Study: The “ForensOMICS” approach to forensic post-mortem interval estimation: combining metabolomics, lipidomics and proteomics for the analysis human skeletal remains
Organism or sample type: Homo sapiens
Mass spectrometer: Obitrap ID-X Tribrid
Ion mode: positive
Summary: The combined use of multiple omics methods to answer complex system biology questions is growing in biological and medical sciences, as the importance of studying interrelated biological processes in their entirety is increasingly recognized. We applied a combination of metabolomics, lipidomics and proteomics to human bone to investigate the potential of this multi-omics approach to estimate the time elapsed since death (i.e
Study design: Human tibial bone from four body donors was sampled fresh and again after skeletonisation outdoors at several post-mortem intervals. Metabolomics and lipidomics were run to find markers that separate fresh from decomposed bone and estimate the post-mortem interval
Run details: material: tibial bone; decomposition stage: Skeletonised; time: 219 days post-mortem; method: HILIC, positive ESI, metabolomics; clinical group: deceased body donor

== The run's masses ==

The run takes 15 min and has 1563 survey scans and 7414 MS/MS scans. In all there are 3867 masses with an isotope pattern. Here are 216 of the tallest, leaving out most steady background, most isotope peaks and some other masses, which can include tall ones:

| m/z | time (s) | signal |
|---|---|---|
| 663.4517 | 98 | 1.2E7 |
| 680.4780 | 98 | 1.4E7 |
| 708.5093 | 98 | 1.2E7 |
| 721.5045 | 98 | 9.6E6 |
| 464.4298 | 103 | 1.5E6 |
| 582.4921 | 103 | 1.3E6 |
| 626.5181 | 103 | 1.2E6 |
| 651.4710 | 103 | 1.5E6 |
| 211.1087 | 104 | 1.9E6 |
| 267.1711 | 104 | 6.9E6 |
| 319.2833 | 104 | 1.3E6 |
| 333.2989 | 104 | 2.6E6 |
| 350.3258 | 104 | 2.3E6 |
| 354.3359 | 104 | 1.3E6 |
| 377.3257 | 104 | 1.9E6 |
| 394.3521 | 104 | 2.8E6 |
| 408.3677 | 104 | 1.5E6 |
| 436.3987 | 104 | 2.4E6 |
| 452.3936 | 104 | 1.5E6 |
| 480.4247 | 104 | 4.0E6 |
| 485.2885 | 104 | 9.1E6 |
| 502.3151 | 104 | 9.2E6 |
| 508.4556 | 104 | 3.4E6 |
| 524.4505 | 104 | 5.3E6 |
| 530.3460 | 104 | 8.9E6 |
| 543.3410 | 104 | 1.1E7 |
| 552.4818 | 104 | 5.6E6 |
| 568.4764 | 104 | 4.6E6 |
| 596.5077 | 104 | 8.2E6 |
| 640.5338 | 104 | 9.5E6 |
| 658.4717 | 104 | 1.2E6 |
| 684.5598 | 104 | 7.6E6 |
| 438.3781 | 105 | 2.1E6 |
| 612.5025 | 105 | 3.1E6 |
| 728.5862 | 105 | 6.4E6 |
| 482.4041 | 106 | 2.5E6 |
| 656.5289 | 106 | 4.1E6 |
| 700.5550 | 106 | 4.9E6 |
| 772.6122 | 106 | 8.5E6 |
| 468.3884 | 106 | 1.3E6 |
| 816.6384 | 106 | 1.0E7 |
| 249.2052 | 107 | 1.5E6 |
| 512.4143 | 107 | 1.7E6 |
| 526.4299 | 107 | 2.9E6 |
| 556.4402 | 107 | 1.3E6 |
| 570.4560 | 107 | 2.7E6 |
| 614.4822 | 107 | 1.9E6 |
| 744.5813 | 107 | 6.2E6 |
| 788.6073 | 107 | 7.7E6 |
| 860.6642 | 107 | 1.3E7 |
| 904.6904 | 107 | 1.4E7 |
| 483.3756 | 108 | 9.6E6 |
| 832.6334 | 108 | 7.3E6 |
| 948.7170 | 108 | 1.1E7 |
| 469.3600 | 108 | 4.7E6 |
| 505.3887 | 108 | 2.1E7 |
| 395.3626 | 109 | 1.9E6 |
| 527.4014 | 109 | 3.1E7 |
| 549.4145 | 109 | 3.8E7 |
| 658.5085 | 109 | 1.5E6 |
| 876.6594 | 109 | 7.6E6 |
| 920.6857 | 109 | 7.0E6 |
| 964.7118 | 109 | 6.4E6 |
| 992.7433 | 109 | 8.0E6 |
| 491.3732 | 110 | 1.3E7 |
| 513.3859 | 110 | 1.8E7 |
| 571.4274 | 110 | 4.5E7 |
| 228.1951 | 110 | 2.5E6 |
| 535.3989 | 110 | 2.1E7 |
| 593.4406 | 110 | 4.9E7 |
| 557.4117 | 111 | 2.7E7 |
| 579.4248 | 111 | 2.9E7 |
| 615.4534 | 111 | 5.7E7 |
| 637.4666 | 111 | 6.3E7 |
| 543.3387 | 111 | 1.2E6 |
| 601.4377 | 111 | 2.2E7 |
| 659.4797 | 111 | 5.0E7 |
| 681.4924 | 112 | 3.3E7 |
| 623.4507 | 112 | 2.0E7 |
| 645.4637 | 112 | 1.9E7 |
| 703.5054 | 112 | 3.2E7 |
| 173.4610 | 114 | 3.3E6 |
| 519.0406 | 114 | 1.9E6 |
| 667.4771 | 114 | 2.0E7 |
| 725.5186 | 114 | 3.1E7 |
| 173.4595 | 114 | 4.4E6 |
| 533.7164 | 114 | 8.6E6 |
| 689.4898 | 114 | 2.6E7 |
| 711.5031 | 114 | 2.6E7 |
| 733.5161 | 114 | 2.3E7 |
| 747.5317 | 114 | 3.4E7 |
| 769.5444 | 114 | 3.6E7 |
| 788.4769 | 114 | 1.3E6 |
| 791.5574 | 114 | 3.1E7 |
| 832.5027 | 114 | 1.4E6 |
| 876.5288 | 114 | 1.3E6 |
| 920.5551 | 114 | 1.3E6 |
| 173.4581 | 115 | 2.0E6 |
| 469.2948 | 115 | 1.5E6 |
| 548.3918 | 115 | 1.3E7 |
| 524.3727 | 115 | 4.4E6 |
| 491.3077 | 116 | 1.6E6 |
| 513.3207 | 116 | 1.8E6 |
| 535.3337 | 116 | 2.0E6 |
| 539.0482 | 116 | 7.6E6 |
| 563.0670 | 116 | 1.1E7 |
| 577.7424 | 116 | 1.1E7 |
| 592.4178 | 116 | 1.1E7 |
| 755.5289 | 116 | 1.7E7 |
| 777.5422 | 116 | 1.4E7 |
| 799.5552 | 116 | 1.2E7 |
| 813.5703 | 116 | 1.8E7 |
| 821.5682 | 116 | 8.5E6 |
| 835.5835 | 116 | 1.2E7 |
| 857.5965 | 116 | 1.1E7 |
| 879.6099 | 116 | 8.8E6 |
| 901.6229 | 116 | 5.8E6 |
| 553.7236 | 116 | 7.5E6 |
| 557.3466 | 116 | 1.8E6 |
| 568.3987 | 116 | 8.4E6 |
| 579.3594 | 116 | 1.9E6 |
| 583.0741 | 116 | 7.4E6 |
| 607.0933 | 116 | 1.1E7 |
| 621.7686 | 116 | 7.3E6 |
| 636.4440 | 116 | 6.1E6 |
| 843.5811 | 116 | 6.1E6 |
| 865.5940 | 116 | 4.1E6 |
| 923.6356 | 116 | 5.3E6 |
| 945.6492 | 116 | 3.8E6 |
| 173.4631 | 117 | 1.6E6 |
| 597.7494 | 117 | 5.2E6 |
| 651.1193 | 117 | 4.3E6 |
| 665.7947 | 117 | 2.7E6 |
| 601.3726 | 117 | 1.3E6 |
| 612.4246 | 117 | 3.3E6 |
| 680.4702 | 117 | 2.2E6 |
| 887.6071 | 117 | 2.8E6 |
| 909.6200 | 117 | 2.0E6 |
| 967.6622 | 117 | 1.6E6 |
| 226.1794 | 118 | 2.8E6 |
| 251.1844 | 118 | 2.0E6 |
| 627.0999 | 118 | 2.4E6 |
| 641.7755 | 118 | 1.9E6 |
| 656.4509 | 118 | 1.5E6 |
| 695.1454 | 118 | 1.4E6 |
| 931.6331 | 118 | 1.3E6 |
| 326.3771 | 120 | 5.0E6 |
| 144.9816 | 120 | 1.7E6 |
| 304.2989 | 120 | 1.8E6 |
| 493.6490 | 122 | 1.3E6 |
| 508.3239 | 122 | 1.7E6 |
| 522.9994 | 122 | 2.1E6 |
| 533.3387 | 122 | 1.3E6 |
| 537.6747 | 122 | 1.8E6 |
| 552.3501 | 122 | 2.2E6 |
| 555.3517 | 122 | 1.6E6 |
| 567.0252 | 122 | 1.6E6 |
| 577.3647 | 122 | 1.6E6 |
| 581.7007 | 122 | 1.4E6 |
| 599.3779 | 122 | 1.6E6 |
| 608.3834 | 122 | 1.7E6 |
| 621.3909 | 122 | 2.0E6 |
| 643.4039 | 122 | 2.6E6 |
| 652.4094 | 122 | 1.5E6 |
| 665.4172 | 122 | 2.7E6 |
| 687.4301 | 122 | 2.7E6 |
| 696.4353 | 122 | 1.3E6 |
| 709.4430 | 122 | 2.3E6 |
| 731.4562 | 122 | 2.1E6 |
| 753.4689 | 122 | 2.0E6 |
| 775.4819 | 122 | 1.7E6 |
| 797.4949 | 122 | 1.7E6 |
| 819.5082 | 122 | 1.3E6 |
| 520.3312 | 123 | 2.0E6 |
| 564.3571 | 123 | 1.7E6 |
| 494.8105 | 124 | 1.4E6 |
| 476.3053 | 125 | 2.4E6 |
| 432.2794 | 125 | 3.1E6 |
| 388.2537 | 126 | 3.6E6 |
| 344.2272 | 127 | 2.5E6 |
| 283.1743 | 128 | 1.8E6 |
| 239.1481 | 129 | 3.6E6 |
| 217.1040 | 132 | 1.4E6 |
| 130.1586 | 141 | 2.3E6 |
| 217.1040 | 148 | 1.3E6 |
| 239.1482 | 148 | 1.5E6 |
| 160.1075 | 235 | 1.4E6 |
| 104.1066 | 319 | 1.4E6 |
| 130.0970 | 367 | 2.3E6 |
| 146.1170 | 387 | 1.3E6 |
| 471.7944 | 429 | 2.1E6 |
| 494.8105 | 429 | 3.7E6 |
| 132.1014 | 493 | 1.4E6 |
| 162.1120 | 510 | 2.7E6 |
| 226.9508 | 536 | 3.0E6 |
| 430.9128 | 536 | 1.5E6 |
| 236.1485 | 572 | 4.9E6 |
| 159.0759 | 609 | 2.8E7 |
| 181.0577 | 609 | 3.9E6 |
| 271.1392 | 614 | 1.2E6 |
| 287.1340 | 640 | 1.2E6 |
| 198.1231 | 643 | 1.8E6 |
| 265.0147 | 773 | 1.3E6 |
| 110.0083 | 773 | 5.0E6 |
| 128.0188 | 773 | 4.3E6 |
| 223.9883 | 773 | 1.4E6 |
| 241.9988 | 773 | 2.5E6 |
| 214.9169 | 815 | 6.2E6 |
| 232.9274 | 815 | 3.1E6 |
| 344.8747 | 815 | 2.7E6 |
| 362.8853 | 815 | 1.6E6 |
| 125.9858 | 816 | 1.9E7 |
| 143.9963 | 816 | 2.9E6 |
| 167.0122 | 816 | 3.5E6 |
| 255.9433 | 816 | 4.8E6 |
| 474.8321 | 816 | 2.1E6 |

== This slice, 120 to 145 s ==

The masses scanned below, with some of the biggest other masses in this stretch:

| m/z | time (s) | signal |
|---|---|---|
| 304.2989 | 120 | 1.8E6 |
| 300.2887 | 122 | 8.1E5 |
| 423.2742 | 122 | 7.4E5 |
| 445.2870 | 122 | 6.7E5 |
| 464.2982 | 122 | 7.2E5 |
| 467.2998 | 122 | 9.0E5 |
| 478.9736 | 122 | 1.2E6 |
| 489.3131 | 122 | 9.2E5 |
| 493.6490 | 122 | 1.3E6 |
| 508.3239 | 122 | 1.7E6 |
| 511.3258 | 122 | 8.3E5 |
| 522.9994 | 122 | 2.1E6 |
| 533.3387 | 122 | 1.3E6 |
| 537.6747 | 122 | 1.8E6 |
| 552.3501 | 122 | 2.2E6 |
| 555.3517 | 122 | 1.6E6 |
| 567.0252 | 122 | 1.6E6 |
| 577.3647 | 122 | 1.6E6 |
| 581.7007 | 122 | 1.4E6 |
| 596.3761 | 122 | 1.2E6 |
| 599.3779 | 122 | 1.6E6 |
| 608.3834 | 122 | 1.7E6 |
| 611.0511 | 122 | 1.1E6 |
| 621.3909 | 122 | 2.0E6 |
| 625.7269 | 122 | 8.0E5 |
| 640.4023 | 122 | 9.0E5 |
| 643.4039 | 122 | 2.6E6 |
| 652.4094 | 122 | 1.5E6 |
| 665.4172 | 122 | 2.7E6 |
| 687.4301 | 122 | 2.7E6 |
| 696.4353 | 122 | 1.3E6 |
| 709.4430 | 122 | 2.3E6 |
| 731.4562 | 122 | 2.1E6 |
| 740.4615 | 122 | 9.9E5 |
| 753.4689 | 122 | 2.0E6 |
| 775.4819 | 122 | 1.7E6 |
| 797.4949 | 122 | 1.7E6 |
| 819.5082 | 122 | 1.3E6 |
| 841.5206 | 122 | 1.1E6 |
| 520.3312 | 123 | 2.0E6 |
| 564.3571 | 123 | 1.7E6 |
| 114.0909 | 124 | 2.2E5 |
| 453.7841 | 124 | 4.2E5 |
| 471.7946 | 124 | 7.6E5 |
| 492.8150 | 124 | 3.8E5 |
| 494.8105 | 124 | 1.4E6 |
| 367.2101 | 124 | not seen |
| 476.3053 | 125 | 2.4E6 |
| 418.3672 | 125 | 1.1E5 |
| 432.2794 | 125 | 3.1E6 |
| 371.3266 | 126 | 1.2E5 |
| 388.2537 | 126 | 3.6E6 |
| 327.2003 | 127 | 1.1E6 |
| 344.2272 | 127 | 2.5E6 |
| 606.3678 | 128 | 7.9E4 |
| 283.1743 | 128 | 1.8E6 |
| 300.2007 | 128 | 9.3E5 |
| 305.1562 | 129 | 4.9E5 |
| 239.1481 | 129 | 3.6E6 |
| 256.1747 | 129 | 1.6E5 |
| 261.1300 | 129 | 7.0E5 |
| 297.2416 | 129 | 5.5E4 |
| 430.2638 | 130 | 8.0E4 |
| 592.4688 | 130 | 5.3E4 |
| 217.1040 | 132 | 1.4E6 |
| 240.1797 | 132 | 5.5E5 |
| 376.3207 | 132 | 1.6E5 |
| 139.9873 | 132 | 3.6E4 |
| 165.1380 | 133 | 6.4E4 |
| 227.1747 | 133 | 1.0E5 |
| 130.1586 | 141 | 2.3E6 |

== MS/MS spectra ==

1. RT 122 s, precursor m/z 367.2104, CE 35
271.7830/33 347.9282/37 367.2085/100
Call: Best ion formula, uncertain: C20H31O6+. A better scan would help confirm this.

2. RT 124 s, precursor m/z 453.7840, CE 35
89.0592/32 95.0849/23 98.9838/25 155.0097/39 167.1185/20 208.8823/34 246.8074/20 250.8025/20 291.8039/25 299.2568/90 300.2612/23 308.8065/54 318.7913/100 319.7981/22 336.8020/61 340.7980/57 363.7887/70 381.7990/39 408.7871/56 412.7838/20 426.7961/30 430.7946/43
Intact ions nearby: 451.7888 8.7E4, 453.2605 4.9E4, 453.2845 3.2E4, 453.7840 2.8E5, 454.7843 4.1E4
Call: Reads as inorganic or metal-containing ion. Estimated probability 0.65.

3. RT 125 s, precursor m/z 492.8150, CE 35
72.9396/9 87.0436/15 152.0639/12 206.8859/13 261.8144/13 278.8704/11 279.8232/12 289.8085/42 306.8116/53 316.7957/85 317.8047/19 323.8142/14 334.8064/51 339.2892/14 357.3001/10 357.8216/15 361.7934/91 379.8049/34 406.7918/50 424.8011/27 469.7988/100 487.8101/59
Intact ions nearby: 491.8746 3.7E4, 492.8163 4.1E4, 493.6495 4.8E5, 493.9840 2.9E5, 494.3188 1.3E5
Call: Reads as inorganic or metal-containing ion. Estimated probability 0.80.

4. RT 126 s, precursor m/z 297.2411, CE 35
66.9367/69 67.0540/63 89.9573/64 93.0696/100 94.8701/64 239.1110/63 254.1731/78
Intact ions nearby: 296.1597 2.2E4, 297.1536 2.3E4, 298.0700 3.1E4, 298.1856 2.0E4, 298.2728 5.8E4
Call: Ion formula C18H33O3+; adduct and structure open. A better scan would help confirm this. Some main peaks are unassigned, so the spectrum may be mixed.

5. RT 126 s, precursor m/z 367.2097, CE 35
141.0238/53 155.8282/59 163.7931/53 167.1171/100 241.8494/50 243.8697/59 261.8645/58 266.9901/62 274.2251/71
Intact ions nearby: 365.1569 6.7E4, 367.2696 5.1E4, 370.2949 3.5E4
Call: Best ion formula, uncertain: C20H31O6+. A better scan would help confirm this. Some main peaks are unassigned, so the spectrum may be mixed.

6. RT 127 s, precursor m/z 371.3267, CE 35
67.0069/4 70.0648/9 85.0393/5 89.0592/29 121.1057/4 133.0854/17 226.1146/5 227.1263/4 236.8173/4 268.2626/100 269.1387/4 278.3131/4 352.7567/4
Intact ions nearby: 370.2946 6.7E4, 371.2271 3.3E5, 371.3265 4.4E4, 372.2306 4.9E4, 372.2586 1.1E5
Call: Best ion formula, uncertain: C21H43N2O3+. A better scan would help confirm this. Estimated probability 0.76. The spectrum may be mixed.
Peaks:
- m/z 268.2626 C17H34NO+ (loss of C4H9NO2)
- m/z 85.0393 C3H5N2O+
- m/z 70.0648 C4H8N+

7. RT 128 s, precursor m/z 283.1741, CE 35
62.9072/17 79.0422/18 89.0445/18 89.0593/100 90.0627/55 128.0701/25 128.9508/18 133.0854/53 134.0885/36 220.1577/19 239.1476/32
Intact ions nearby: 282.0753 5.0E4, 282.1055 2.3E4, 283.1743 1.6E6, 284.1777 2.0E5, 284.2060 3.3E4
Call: Tentatively Hexaethylene glycol, OCCOCCOCCOCCOCCOCCO (C12H26O7, [M+H]+).

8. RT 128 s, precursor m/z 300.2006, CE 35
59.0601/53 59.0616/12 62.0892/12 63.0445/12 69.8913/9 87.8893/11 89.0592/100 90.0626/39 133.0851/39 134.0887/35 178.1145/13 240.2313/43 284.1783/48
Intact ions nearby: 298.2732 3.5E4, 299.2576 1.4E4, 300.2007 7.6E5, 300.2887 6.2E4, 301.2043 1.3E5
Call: Likely Hexaethylene glycol, OCCOCCOCCOCCOCCOCCO (C12H26O7, [M+NH4]+). Some main peaks are unassigned, so the spectrum may be mixed.

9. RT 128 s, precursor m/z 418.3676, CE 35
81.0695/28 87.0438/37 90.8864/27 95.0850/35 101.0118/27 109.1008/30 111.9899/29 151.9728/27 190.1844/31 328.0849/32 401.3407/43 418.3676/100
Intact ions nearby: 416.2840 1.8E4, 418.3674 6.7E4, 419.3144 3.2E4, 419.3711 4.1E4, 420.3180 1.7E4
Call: Best ion formula, uncertain: C27H48NO2+.

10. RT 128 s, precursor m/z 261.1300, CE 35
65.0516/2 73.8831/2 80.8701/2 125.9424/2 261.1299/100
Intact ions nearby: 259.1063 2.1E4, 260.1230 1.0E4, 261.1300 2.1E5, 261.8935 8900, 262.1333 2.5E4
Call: Ion formula C10H22NaO6+; adduct and structure open. Another ion of the same compound would help confirm this.

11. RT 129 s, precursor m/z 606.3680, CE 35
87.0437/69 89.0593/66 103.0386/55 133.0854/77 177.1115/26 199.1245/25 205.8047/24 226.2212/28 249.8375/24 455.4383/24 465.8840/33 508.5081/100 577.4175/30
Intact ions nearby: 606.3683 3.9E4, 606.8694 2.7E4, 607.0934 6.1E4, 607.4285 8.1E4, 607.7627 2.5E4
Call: Best ion formula, uncertain: C26H56NO14+. The call may need more than this one scan. Estimated probability 0.78.
Peaks:
- m/z 177.1115 C8H17O4+
- m/z 133.0854 C6H13O3+
- m/z 103.0386 C4H7O3+
- m/z 89.0593 C4H9O2+
- m/z 87.0437 C4H7O2+

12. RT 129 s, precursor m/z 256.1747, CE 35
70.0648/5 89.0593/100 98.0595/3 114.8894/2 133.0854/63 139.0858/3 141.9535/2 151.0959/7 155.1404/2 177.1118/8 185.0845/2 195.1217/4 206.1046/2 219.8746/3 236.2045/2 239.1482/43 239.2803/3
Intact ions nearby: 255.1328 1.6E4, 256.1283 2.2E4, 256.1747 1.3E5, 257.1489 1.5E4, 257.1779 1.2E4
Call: Elutes with scan 10, and together they fit one molecule, C10H22O6, as [M+Na]+ there and [M+NH4]+ here. Best structure, with high confidence: pentaethylene glycol, OCCOCCOCCOCCOCCO (C10H22O6, [M+NH4]+). Estimated probability 0.90. Class: Organooxygen compounds.
Chance of each structure for C10H22O6 [M+NH4]+:
- pentaethylene glycol, OCCOCCOCCOCCOCCO (0.90)
- none of these (0.10)
Peaks:
- m/z 239.1482 C10H23O6+ (loss of NH3)
- m/z 195.1217 C8H19O5+ (loss of C2H7NO)
- m/z 177.1118 C8H17O4+
- m/z 151.0959 C6H15O4+ (loss of C4H11NO2)
- m/z 133.0854 C6H13O3+
- m/z 89.0593 C4H9O2+

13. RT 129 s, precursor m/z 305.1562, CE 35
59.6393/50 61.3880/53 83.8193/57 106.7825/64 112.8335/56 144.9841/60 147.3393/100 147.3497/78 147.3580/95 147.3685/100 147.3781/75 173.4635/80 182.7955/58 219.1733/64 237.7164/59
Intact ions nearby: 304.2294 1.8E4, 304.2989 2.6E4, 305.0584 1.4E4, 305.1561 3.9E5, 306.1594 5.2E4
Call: Appears at about the same time as scan 8, and the two masses fit one molecule, C12H26O7, as [M+NH4]+ there and [M+Na]+ here. The ion is then C12H26NaO7+.

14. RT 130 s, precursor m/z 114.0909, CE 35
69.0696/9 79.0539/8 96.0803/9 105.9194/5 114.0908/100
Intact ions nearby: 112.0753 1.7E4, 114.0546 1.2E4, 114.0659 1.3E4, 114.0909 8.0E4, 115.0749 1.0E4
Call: Ion C6H12NO+, likely [M+H]+ of C6H11NO; structure open. Estimated probability 0.86.
Chance of each structure:
- Caprolactam, OC1=NCCCCC1 as [M+H]+ (0.22)
- Aminocaproic acid, NCCCCCC(=O)O as [M+H-H2O]+ (0.07)
- Cyclohexanone oxime, ON=C1CCCCC1 as [M+H]+ (0.06)
- none of these (0.65)
Peaks:
- m/z 114.0908 C6H12NO+ (precursor)
- m/z 96.0803 C6H10N+ (loss of H2O)
- m/z 79.0539 C6H7+ (loss of H2O + NH3)
- m/z 69.0696 C5H9+ (loss of CH3NO)

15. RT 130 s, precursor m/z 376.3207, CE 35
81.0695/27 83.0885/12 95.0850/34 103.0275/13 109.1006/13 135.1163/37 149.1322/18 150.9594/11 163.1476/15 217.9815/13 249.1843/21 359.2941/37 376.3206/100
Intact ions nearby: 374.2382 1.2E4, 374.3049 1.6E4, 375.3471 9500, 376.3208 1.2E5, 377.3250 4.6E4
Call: Ion formula C24H42NO2+; adduct and structure open. Estimated probability 0.99. Class: Steroids and steroid derivatives.
Peaks:
- m/z 376.3206 C24H42NO2+ (precursor)
- m/z 249.1843 C16H25O2+ (loss of C8H17N)
- m/z 163.1476 C12H19+
- m/z 149.1322 C11H17+
- m/z 135.1163 C10H15+
- m/z 109.1006 C8H13+
- m/z 95.0850 C7H11+
- m/z 81.0695 C6H9+

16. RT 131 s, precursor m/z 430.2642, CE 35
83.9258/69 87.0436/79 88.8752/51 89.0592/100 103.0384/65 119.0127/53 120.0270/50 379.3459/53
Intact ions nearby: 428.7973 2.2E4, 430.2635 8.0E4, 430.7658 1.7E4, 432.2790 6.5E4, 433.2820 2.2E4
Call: Ion C18H40NO10+, likely [M+NH4]+ of C18H36O10; structure open. A better scan would help confirm this. Estimated probability 0.77.
Chance of each structure for C18H36O10 [M+NH4]+:
- CC(=O)OCCOCCOCCOCCOCCOCCOCCOCCO (in silico) (0.13)
- OCCOCCOCCOC=COCCOCCOCCOCCOCCO (0.03)
- none of these (0.84)
Peaks:
- m/z 103.0384 C4H7O3+
- m/z 89.0592 C4H9O2+
- m/z 87.0436 C4H7O2+

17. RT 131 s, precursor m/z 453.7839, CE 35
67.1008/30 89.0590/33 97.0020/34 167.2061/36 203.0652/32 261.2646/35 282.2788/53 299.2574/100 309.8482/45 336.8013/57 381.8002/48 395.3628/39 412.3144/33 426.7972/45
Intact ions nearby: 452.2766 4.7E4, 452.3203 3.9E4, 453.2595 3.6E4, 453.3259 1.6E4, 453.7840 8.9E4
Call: Reads as inorganic or metal-containing ion. A better scan would help confirm this. Estimated probability 0.78.

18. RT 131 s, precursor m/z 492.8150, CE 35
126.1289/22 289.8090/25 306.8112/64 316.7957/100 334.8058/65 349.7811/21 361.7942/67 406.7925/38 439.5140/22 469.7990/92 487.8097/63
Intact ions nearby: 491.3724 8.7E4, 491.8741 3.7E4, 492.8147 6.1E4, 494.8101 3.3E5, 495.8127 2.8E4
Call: Reads as inorganic or metal-containing ion. Estimated probability 0.80.

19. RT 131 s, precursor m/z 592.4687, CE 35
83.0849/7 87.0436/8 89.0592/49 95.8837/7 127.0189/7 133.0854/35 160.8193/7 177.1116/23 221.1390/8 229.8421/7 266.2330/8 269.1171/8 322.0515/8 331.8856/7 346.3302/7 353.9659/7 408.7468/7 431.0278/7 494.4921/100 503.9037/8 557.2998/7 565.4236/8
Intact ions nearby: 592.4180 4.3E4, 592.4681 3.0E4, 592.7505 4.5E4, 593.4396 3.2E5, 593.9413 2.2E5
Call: Losses from the precursor: H3PO4 to 494.4921. Formula: undetermined. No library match. The spectrum may be mixed.

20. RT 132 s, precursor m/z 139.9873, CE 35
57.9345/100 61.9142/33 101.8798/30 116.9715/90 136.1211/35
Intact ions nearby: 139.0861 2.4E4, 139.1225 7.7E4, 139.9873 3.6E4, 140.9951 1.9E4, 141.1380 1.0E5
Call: Reads as inorganic or metal-containing ion. Estimated probability 0.65.

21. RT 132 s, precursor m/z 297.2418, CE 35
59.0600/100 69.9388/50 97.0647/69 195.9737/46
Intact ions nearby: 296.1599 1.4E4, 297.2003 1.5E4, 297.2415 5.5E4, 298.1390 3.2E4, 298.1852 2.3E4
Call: Ion formula C18H33O3+; adduct and structure open. A better scan would help confirm this. Some main peaks are unassigned, so the spectrum may be mixed.

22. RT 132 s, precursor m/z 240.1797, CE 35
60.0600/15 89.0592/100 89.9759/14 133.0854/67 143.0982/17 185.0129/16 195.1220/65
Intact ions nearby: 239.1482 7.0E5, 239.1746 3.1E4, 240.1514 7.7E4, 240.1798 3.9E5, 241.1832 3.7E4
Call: Likely 3,6,9,12-Tetraoxatetradecan-1-ol, CCOCCOCCOCCOCCO (C10H22O5, [M+NH4]+). Estimated probability 0.72. Class: Organooxygen compounds. A better scan would help confirm this.
Chance of each structure for C10H22O5 [M+NH4]+:
- 3,6,9,12-Tetraoxatetradecan-1-ol, CCOCCOCCOCCOCCO (0.72)
- none of these (0.28)
Peaks:
- m/z 195.1220 C8H19O5+ (loss of C2H7N)
- m/z 89.0592 C4H9O2+

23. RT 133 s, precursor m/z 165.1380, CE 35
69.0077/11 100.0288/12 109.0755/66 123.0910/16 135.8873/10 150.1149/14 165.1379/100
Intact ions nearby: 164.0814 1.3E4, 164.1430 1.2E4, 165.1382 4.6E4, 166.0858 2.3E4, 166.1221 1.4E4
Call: Ion C10H17N2+, likely [M+H]+ of C10H16N2; structure open. Estimated probability 0.85.
Chance of each structure for C10H16N2 [M+H]+:
- 3-Butyl-2,5-dimethylpyrazine, CCCCc1nc(C)cnc1C (0.18)
- 2-Isoamyl-6-methylpyrazine, Cc1cncc(CCC(C)C)n1 (0.03)
- none of these (0.79)
Peaks:
- m/z 165.1379 C10H17N2+ (precursor)
- m/z 150.1149 C9H14N2+•
- m/z 123.0910 C7H11N2+ (loss of C3H6)
- m/z 109.0755 C6H9N2+ (loss of C4H8)

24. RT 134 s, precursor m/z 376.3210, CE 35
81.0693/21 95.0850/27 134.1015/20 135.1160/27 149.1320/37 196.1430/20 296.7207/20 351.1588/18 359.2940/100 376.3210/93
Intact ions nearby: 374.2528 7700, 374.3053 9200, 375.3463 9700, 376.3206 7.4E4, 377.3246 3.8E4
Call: Ion formula C24H42NO2+; adduct and structure open.

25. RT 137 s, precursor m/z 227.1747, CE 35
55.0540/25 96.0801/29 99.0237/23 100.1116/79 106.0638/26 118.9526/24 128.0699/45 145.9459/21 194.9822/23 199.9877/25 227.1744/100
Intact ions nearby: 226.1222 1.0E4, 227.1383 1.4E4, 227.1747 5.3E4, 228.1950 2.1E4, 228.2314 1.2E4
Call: Best ion formula, uncertain: C12H23N2O2+. Estimated probability 0.73.
Peaks:
- m/z 227.1744 C12H23N2O2+ (precursor)
- m/z 128.0699 C6H10NO2+ (loss of C6H13N)
- m/z 106.0638 C7H8N+
- m/z 100.1116 C6H14N+ (loss of C6H9NO2)
- m/z 96.0801 C6H10N+ (loss of C6H13NO2)
- m/z 55.0540 C4H7+ (loss of C8H16N2O2)

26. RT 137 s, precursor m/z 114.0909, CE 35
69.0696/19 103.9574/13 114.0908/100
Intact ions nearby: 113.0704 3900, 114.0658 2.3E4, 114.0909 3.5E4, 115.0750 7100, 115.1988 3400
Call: Ion formula C6H12NO+; adduct and structure open. A better scan would help confirm this. Estimated probability 0.98.
Peaks:
- m/z 114.0908 C6H12NO+ (precursor)
- m/z 69.0696 C5H9+ (loss of CH3NO)

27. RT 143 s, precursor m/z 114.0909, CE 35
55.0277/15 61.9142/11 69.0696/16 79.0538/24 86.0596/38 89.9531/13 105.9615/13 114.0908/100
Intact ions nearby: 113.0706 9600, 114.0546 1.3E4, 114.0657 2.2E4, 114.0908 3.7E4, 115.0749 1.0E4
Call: Ion C6H12NO+, likely [M+H]+ of C6H11NO; structure open. Estimated probability 0.89.
Chance of each structure for C6H11NO [M+H]+:
- 1-Ethyl-2-pyrrolidinone, CCN1CCCC1=O (0.14)
- N-ethylcyclopropanecarboxamide, CCNC(=O)C1CC1 (0.04)
- none of these (0.82)
Peaks:
- m/z 114.0908 C6H12NO+ (precursor)
- m/z 86.0596 C4H8NO+ (loss of C2H4)
- m/z 79.0538 C6H7+ (loss of H2O + NH3)
- m/z 69.0696 C5H9+ (loss of CH3NO)

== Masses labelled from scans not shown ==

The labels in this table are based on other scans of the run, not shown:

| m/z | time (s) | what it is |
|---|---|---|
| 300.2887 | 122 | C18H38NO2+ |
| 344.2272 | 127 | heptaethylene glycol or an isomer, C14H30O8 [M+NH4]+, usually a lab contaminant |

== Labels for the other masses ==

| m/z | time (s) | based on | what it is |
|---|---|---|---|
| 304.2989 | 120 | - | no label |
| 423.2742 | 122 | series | likely an ethoxylated polymer, in a series with steps of C2H4O |
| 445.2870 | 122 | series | likely an ethoxylated polymer, in a series with steps of C2H4O |
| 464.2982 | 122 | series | likely an ethoxylated polymer, in a series with steps of C2H4O |
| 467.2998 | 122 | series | likely an ethoxylated polymer, in a series with steps of C2H4O |
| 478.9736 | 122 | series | likely an ethoxylated polymer, in a series with steps of C2H4O |
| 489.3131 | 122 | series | likely an ethoxylated polymer, in a series with steps of C2H4O |
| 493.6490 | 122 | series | likely an ethoxylated polymer, in a series with steps of C2H4O |
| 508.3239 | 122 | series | likely an ethoxylated polymer, in a series with steps of C2H4O |
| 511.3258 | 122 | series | likely an ethoxylated polymer, in a series with steps of C2H4O |
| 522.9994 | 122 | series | likely an ethoxylated polymer, in a series with steps of C2H4O |
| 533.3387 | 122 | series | likely an ethoxylated polymer, in a series with steps of C2H4O |
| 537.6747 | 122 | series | likely an ethoxylated polymer, in a series with steps of C2H4O |
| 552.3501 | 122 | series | likely an ethoxylated polymer, in a series with steps of C2H4O |
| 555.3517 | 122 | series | likely an ethoxylated polymer, in a series with steps of C2H4O |
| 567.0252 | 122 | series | likely an ethoxylated polymer, in a series with steps of C2H4O |
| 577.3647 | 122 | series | likely an ethoxylated polymer, in a series with steps of C2H4O |
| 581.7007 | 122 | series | likely an ethoxylated polymer, in a series with steps of C2H4O |
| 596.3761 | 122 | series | likely an ethoxylated polymer, in a series with steps of C2H4O |
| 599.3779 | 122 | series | likely an ethoxylated polymer, in a series with steps of C2H4O |
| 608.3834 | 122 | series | likely an ethoxylated polymer, in a series with steps of C2H4O |
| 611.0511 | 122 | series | likely an ethoxylated polymer, in a series with steps of C2H4O |
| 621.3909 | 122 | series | likely an ethoxylated polymer, in a series with steps of C2H4O |
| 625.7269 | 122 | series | likely an ethoxylated polymer, in a series with steps of C2H4O |
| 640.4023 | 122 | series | likely an ethoxylated polymer, in a series with steps of C2H4O |
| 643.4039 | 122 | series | likely an ethoxylated polymer, in a series with steps of C2H4O |
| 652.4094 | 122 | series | likely an ethoxylated polymer, in a series with steps of C2H4O |
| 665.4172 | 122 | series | likely an ethoxylated polymer, in a series with steps of C2H4O |
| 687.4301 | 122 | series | likely an ethoxylated polymer, in a series with steps of C2H4O |
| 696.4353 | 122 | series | likely an ethoxylated polymer, in a series with steps of C2H4O |
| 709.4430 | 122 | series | likely an ethoxylated polymer, in a series with steps of C2H4O |
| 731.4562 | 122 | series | likely an ethoxylated polymer, in a series with steps of C2H4O |
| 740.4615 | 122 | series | likely an ethoxylated polymer, in a series with steps of C2H4O |
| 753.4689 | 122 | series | likely an ethoxylated polymer, in a series with steps of C2H4O |
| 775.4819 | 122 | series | likely an ethoxylated polymer, in a series with steps of C2H4O |
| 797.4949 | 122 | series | likely an ethoxylated polymer, in a series with steps of C2H4O |
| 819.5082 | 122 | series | likely an ethoxylated polymer, in a series with steps of C2H4O |
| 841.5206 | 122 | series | likely an ethoxylated polymer, in a series with steps of C2H4O |
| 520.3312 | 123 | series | likely an ethoxylated polymer, in a series with steps of C2H4O |
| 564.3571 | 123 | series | likely an ethoxylated polymer, in a series with steps of C2H4O |
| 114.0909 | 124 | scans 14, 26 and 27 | probably C6H11NO [M+H]+ |
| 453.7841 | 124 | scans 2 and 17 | probably an inorganic or metal-containing ion |
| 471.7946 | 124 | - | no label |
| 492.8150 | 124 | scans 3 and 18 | probably an inorganic or metal-containing ion |
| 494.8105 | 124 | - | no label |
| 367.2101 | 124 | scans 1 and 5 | tentatively C20H31O6+ (not in the survey scan, so doubtful) |
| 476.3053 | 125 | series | likely an ethoxylated polymer, in a series with steps of C2H4O |
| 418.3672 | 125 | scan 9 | tentatively C27H48NO2+ |
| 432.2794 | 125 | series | likely an ethoxylated polymer, in a series with steps of C2H4O |
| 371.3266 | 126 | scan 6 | tentatively C21H43N2O3+ (the spectrum may be mixed) |
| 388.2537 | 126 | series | likely an ethoxylated polymer, in a series with steps of C2H4O |
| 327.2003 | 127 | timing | probably [M+H]+ of the molecule that gives 344.2272 (heptaethylene glycol or an isomer), usually a lab contaminant |
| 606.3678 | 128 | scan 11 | tentatively C26H56NO14+ |
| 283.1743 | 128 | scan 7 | tentatively Hexaethylene glycol, C12H26O7 [M+H]+, usually a lab contaminant |
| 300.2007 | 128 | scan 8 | likely Hexaethylene glycol, C12H26O7 [M+NH4]+ (the spectrum may be mixed), usually a lab contaminant |
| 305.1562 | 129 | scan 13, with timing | probably [M+Na]+ of the molecule that gives 300.2007 (likely Hexaethylene glycol), usually a lab contaminant |
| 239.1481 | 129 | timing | probably [M+H]+ of the molecule that gives 256.1747 (pentaethylene glycol), usually a lab contaminant |
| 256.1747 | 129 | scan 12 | pentaethylene glycol, C10H22O6 [M+NH4]+, usually a lab contaminant |
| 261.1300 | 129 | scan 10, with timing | probably [M+Na]+ of the molecule that gives 256.1747 (pentaethylene glycol), usually a lab contaminant |
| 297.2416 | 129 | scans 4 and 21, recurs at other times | probably C18H33O3+ (the spectrum may be mixed) (perhaps background, or a peak's tail) |
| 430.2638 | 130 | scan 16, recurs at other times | probably C18H36O10 [M+NH4]+ (perhaps background, or a peak's tail) |
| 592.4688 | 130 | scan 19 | no label |
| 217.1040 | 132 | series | likely an ethoxylated polymer, in a series with steps of C2H4O |
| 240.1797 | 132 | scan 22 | likely 3,6,9,12-Tetraoxatetradecan-1-ol, C10H22O5 [M+NH4]+, usually a lab contaminant |
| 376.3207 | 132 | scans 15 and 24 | C24H42NO2+ |
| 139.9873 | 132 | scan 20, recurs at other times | probably an inorganic or metal-containing ion (perhaps background, or a peak's tail) |
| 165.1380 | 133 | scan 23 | probably C10H16N2 [M+H]+ |
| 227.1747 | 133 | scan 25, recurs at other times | tentatively C12H23N2O2+ (perhaps background, or a peak's tail) |
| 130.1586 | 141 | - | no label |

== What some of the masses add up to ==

- At 127 s, 2 masses probably come from one molecule, heptaethylene glycol or an isomer (C14H30O8), usually a lab contaminant: 344.2272 [M+NH4]+ and 327.2003 [M+H]+.
- At 128 s, 2 masses probably come from one molecule, likely Hexaethylene glycol (C12H26O7), usually a lab contaminant: 300.2007 [M+NH4]+ and 305.1562 [M+Na]+.
- At 129 s, 3 masses probably come from one molecule, pentaethylene glycol (C10H22O6), usually a lab contaminant: 256.1747 [M+NH4]+, 239.1481 [M+H]+ and 261.1300 [M+Na]+.